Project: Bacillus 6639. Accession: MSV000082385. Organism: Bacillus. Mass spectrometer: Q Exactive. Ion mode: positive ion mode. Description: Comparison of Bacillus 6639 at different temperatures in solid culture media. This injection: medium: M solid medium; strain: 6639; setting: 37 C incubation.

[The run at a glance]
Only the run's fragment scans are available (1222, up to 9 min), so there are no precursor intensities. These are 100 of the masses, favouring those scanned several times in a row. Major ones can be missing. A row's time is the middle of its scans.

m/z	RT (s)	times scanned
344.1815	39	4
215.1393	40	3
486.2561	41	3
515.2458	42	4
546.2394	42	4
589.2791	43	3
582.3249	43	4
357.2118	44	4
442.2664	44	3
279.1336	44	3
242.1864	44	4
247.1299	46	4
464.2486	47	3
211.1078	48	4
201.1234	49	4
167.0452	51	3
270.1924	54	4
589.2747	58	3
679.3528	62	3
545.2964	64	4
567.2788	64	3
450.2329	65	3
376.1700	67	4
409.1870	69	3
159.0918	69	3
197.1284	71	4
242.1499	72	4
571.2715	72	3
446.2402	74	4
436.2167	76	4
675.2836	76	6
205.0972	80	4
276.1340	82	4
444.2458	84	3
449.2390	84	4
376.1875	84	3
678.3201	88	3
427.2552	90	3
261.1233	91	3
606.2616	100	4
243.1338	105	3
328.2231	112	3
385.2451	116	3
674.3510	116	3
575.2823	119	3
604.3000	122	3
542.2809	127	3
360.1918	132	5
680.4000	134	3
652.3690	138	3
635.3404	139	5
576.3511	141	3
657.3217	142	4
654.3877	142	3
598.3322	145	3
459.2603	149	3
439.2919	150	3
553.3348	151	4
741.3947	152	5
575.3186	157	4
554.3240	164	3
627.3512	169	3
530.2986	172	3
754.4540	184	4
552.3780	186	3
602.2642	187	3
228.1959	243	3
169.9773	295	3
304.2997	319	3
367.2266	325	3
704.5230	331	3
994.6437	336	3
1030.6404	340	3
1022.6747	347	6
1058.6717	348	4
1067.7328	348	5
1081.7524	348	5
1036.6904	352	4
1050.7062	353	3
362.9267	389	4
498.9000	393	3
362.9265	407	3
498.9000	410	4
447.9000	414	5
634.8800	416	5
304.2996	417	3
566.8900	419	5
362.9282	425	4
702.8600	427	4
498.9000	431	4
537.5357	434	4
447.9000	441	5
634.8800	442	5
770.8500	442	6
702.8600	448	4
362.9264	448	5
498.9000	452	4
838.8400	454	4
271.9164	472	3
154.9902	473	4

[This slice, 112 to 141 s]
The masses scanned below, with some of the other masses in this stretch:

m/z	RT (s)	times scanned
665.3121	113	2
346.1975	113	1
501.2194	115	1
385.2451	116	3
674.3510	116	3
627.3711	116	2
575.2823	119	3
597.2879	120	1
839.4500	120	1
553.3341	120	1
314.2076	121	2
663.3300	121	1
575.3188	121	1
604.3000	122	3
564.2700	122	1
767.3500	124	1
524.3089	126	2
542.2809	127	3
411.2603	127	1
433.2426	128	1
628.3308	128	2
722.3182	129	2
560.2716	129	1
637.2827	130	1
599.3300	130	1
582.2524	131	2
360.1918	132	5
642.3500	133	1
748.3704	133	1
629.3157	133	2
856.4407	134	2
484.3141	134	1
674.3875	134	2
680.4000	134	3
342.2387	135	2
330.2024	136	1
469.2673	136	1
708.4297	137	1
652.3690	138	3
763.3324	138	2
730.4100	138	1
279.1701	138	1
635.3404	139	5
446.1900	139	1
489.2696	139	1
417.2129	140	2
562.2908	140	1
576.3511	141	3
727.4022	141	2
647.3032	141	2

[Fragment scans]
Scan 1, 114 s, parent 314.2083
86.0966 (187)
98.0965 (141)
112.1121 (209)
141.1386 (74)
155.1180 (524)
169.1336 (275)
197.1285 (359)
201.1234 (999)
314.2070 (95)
Ion C15H28N3O4+, likely [M+H]+ of C15H27N3O4; structure open. Confidence 0.70. Likely class: Carboxylic acids and derivatives.

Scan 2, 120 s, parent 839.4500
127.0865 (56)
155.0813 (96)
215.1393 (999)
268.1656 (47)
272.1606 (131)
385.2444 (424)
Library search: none. No formula scored well. Fragments with one fitting formula: 155.0813 C7H11N2O2+, 127.0865 C6H11N2O+.

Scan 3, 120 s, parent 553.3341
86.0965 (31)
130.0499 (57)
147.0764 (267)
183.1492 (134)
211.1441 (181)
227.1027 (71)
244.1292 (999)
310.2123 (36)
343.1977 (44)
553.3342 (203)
[M+H]+ of C26H44N6O7; a weak lead is CC(C)CC(N)C(=O)N1CCCC1C(=O)NC(C(=O)N1CCCC1C(=O)NC(CCC(N)=O)C(=O)O)C(C)C or something close to it. Confidence 0.54.

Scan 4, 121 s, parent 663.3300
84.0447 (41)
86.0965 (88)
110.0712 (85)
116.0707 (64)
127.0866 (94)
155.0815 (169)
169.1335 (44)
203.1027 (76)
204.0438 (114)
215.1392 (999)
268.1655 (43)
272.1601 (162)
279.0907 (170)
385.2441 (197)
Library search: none. No formula scored well. Fragments with one fitting formula: 155.0815 C7H11N2O2+, 127.0866 C6H11N2O+, 116.0707 C5H10NO2+, 110.0712 C5H8N3+, 86.0965 C5H12N+.

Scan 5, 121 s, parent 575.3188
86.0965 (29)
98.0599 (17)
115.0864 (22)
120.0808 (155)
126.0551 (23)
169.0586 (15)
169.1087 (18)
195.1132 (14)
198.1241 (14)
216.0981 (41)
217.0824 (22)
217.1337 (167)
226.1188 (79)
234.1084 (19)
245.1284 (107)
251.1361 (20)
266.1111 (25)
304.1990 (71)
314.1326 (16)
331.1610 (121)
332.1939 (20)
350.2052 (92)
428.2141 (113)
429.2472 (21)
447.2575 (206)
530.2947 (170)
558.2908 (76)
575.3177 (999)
Ion C26H44N6NaO7+, likely [M+Na]+ of C26H44N6O7; structure open. Confidence 0.77.
Chance of each structure for C26H44N6O7 [M+Na]+:
CC(C)CC(N)C(=O)N1CCCC1C(=O)NC(C(=O)N1CCCC1C(=O)NC(CCC(N)=O)C(=O)O)C(C)C (0.21)
CCC(C)C(N)C(=O)N1CCCC1C(=O)NC(C(=O)N1CCCC1C(=O)NC(CCC(N)=O)C(=O)O)C(C)C (in silico) (0.03)
something else (0.76)

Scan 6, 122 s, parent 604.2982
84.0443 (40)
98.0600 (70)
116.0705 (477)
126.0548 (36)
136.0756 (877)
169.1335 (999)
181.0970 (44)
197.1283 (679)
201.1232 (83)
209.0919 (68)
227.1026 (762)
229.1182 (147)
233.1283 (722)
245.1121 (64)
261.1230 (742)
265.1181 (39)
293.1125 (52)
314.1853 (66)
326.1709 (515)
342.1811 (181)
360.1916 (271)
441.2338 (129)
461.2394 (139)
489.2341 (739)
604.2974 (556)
Peaks explained: 227.1026 C10H15N2O4+, 169.1335 C9H17N2O+, 136.0756 C8H10NO+. [M+H]+ of C29H41N5O9; probably beta-casochemotide-1, CC(C)C(NC(=O)C1CCCN1C(=O)C(N)Cc1ccc(O)cc1)C(=O)NC(CCC(=O)O)C(=O)N1CCCC1C(=O)O or a near isomer. Confidence 0.79.

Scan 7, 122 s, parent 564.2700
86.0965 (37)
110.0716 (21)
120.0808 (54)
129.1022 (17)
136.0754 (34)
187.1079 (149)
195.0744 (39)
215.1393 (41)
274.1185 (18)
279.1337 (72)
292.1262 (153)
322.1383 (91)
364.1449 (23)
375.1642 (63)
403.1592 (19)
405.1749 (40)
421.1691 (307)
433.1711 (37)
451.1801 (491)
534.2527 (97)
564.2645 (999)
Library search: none. No formula scored well. Fragments with one fitting formula: 136.0754 C8H10NO+, 120.0808 C8H10N+, 86.0965 C5H12N+.

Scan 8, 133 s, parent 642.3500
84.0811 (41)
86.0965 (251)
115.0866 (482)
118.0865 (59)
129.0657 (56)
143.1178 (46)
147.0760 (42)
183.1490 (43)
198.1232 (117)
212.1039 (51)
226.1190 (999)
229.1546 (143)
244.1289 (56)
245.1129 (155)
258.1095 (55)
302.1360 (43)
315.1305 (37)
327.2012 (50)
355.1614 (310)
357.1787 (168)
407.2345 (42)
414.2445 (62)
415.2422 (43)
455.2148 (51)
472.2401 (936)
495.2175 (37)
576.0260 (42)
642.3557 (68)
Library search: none. Tentative formulas, best first: C33H48N5O8+, score 0.19. Fragments with one fitting formula: 129.0657 C5H9N2O2+, 118.0865 C5H12NO2+, 115.0866 C5H11N2O+, 86.0965 C5H12N+. Possible markers: 86.0965 (leucine or isoleucine immonium).

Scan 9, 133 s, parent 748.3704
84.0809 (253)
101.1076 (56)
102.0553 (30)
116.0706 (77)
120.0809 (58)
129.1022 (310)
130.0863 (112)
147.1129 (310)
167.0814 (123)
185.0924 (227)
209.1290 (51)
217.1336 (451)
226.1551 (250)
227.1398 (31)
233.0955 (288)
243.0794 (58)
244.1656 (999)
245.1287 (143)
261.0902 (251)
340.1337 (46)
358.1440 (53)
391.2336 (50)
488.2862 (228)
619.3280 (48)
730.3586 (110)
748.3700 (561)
[M+H]+ of C35H53N7O9S; probably CSCCC(NC(=O)C(N)CCC(=O)O)C(=O)N1CCCC1C(=O)NC(Cc1ccccc1)C(=O)N1CCCC1C(=O)NC(CCCCN)C(=O)O or a near isomer. Confidence 0.78.

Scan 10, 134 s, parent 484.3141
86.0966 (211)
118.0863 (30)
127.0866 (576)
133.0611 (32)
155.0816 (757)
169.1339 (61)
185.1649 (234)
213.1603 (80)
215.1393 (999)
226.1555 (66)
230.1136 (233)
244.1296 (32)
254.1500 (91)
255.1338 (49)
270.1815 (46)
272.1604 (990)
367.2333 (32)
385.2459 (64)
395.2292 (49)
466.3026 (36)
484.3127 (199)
[M+H]+ of C23H41N5O6; a weak lead is CC(C)CC(NC(=O)C(N)C(C)C)C(=O)NCC(=O)N1CCCC1C(=O)NC(C(=O)O)C(C)C or something close to it. Confidence 0.50.
Chance of each structure for C23H41N5O6 [M+H]+:
CC(C)CC(NC(=O)C(N)C(C)C)C(=O)NCC(=O)N1CCCC1C(=O)NC(C(=O)O)C(C)C (0.20)
CCC(C)C(NC(=O)C(N)C(C)C)C(=O)NCC(=O)N1CCCC1C(=O)NC(C(=O)O)C(C)C (in silico) (0.04)
CCC(C)C(N)C(=O)NC(C(=O)NCC(=O)N1CCCC1C(=O)NC(C(=O)O)C(C)C)C(C)C (in silico) (0.03)
something else (0.73)

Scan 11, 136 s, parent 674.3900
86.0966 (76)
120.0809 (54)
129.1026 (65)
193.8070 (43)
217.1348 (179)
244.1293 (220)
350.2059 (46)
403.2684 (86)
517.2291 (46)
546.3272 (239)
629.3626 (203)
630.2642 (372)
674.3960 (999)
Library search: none. No formula scored well. Fragments with one fitting formula: 129.1026 C6H13N2O+, 120.0809 C8H10N+, 86.0966 C5H12N+. Possible markers: 86.0966 (leucine or isoleucine immonium).

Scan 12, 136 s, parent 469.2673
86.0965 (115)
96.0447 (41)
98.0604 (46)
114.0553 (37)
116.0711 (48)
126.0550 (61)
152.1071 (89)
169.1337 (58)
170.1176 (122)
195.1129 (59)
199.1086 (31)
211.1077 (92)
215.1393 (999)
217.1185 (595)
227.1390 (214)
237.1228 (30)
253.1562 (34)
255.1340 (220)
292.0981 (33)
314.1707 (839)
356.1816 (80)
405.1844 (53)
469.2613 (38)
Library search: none. No formula scored well. Fragments with one fitting formula: 170.1176 C9H16NO2+, 169.1337 C9H17N2O+, 152.1071 C9H14NO+, 126.0550 C6H8NO2+, 86.0965 C5H12N+.

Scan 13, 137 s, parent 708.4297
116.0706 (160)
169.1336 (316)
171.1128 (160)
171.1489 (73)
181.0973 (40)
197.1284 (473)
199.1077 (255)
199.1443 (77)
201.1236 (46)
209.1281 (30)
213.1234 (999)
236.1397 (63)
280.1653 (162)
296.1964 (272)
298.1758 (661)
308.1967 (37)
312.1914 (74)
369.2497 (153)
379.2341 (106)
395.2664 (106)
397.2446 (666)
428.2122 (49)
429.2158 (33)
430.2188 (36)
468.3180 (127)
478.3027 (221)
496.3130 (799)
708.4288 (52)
Fragments: 496.3130 C24H42N5O6+, 298.1758 C14H24N3O4+, 213.1234 C10H17N2O3+. [M+H]+ of C34H57N7O9; probably CC(C)C(NC(=O)C(NC(=O)C1CCCN1C(=O)C(N)C(C)O)C(C)C)C(=O)NC(C(=O)N1CCCC1C(=O)N1CCCC1C(=O)O)C(C)C or a near isomer. Confidence 0.78.

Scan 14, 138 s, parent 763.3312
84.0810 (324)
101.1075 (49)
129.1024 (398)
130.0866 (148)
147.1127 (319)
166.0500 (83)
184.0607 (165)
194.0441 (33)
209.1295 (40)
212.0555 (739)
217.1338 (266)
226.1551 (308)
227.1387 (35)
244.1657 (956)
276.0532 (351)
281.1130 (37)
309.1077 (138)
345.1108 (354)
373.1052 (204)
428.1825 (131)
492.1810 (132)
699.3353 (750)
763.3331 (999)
Assigned product ions: 699.3353 C34H47N6O10+, 276.0532 C10H14NO6S+, 244.1657 C11H22N3O3+, 212.0555 C9H10NO5+, 129.1024 C6H13N2O+, 84.0810 C5H10N+. Best ion formula, uncertain: C35H51N6O11S+. Confidence 0.67.

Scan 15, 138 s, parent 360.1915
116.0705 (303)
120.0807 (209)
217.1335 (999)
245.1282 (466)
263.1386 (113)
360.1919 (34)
[M+H]+ of C19H25N3O4; probably Pro-Phe-Pro, O=C(NC(Cc1ccccc1)C(=O)N1CCCC1C(=O)O)C1CCCN1 or a near isomer. Confidence 0.74.

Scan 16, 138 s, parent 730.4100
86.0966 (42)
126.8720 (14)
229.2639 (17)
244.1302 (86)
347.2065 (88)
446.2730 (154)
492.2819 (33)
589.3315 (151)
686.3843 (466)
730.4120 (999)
Comes out with scan 13, and the two masses fit one molecule, C34H57N7O9, as [M+H]+ there and [M+Na]+ here. [M+Na]+ of C34H57N7O9; probably CC(C)C(NC(=O)C(NC(=O)C1CCCN1C(=O)C(N)C(C)O)C(C)C)C(=O)NC(C(=O)N1CCCC1C(=O)N1CCCC1C(=O)O)C(C)C or a near isomer. Confidence 0.74. Likely class: Polypeptides. Another ion of the same compound would help confirm this.

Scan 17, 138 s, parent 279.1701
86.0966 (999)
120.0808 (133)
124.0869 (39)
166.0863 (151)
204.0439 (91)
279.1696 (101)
Ion C15H23N2O3+, likely [M+H]+ of C15H22N2O3; structure open. Confidence 0.99.
Chance of each structure for C15H22N2O3 [M+H]+:
H-Ile-Phe, CCC(C)C(N)C(=O)NC(Cc1ccccc1)C(=O)O (0.16)
H-Leu-Phe-OH, CC(C)CC(N)C(=O)NC(Cc1ccccc1)C(=O)O (0.12)
something else (0.72)

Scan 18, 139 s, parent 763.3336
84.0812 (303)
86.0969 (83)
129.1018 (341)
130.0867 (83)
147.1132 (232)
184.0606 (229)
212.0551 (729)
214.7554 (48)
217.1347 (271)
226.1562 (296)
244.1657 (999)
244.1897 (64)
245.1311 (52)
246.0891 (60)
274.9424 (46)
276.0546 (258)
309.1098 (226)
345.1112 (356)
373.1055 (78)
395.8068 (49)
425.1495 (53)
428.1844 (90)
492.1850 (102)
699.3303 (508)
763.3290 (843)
Best ion formula, uncertain: C35H51N6O11S+. Confidence 0.67.

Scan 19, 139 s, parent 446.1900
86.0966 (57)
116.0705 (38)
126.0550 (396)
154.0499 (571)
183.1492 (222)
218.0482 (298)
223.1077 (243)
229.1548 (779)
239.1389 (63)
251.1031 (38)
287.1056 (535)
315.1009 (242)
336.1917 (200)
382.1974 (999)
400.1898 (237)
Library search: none. No formula scored well. Fragments with one fitting formula: 154.0499 C7H8NO3+, 126.0550 C6H8NO2+, 86.0966 C5H12N+.

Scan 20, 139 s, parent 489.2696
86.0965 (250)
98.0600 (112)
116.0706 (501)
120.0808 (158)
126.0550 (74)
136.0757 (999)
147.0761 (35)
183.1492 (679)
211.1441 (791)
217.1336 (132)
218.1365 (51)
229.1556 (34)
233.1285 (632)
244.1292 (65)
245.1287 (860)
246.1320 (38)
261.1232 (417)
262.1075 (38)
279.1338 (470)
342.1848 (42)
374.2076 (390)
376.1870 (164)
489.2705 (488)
Fragments: 245.1287 C14H17N2O2+, 211.1441 C11H19N2O2+, 183.1492 C10H19N2O+, 136.0757 C8H10NO+. [M+H]+ of C25H36N4O6; a weak lead is CC(C)CC(N)C(=O)N1CCCC1C(=O)NC(Cc1ccc(O)cc1)C(=O)N1CCCC1C(=O)O or something close to it. Confidence 0.51.
Chance of each structure for C25H36N4O6 [M+H]+:
CC(C)CC(N)C(=O)N1CCCC1C(=O)NC(Cc1ccc(O)cc1)C(=O)N1CCCC1C(=O)O (0.11)
something else (0.89)

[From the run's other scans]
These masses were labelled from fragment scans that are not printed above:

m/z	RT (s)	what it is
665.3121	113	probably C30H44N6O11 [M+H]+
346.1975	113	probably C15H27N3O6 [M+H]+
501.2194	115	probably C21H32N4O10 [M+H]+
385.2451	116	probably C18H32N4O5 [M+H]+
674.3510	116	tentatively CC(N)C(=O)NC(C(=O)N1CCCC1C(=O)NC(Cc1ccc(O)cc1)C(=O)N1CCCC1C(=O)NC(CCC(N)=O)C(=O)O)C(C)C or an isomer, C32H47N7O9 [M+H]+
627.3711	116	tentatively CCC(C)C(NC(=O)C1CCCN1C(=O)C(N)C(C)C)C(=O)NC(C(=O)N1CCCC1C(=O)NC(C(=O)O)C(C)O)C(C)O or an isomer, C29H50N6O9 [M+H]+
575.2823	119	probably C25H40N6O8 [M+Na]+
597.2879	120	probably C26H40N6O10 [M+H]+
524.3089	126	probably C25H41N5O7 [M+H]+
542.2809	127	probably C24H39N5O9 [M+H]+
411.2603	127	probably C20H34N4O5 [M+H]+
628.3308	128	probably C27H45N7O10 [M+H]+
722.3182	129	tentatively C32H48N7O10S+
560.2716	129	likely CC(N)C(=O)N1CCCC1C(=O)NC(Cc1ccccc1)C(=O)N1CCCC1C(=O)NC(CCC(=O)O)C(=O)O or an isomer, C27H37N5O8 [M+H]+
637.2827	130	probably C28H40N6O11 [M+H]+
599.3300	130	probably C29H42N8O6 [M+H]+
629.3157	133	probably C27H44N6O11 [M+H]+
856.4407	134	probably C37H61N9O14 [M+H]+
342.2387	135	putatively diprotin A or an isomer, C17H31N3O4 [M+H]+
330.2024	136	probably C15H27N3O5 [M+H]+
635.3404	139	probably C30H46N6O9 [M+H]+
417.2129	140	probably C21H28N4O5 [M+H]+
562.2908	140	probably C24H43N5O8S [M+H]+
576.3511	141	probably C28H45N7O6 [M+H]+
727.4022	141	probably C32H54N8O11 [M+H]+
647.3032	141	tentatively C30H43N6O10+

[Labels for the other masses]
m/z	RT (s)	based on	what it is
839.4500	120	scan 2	unknown
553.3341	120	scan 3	tentatively CC(C)CC(N)C(=O)N1CCCC1C(=O)NC(C(=O)N1CCCC1C(=O)NC(CCC(N)=O)C(=O)O)C(C)C or an isomer, C26H44N6O7 [M+H]+
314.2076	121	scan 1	probably C15H27N3O4 [M+H]+
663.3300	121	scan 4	unknown
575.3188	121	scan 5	probably C26H44N6O7 [M+Na]+
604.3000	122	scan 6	likely beta-casochemotide-1 or an isomer, C29H41N5O9 [M+H]+
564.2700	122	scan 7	unknown
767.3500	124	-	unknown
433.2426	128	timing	probably [M+Na]+ of the molecule that gives 411.2603 (C20H34N4O5)
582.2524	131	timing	probably [M+Na]+ of the molecule that gives 560.2716 (C27H37N5O8)
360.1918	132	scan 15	likely Pro-Phe-Pro or an isomer, C19H25N3O4 [M+H]+
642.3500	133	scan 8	unknown
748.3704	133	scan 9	likely CSCCC(NC(=O)C(N)CCC(=O)O)C(=O)N1CCCC1C(=O)NC(Cc1ccccc1)C(=O)N1CCCC1C(=O)NC(CCCCN)C(=O)O or an isomer, C35H53N7O9S [M+H]+
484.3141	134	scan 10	tentatively CC(C)CC(NC(=O)C(N)C(C)C)C(=O)NCC(=O)N1CCCC1C(=O)NC(C(=O)O)C(C)C or an isomer, C23H41N5O6 [M+H]+
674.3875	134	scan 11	unknown
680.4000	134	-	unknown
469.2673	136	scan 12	unknown
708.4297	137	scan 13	likely CC(C)C(NC(=O)C(NC(=O)C1CCCN1C(=O)C(N)C(C)O)C(C)C)C(=O)NC(C(=O)N1CCCC1C(=O)N1CCCC1C(=O)O)C(C)C or an isomer, C34H57N7O9 [M+H]+
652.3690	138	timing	probably [M+NH4]+ of the molecule that gives 635.3404 (C30H46N6O9)
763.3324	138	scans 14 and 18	tentatively C35H51N6O11S+
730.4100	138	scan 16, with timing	probably [M+Na]+ of the molecule that gives 708.4297 (C34H57N7O9)
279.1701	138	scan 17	probably C15H22N2O3 [M+H]+
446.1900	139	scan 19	unknown
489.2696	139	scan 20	tentatively CC(C)CC(N)C(=O)N1CCCC1C(=O)NC(Cc1ccc(O)cc1)C(=O)N1CCCC1C(=O)O or an isomer, C25H36N4O6 [M+H]+

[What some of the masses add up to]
- At 127 s, 2 masses probably come from one molecule, C20H34N4O5: 411.2603 [M+H]+ and 433.2426 [M+Na]+.
- At 129 s, 2 masses probably come from one molecule, likely CC(N)C(=O)N1CCCC1C(=O)NC(Cc1ccccc1)C(=O)N1CCCC1C(=O)NC(CCC(=O)O)C(=O)O or an isomer (C27H37N5O8): 560.2716 [M+H]+ and 582.2524 [M+Na]+.
- At 137 s, 2 masses probably come from one molecule, likely CC(C)C(NC(=O)C(NC(=O)C1CCCN1C(=O)C(N)C(C)O)C(C)C)C(=O)NC(C(=O)N1CCCC1C(=O)N1CCCC1C(=O)O)C(C)C or an isomer (C34H57N7O9): 708.4297 [M+H]+ and 730.4100 [M+Na]+.
- At 139 s, 2 masses probably come from one molecule, C30H46N6O9: 635.3404 [M+H]+ and 652.3690 [M+NH4]+.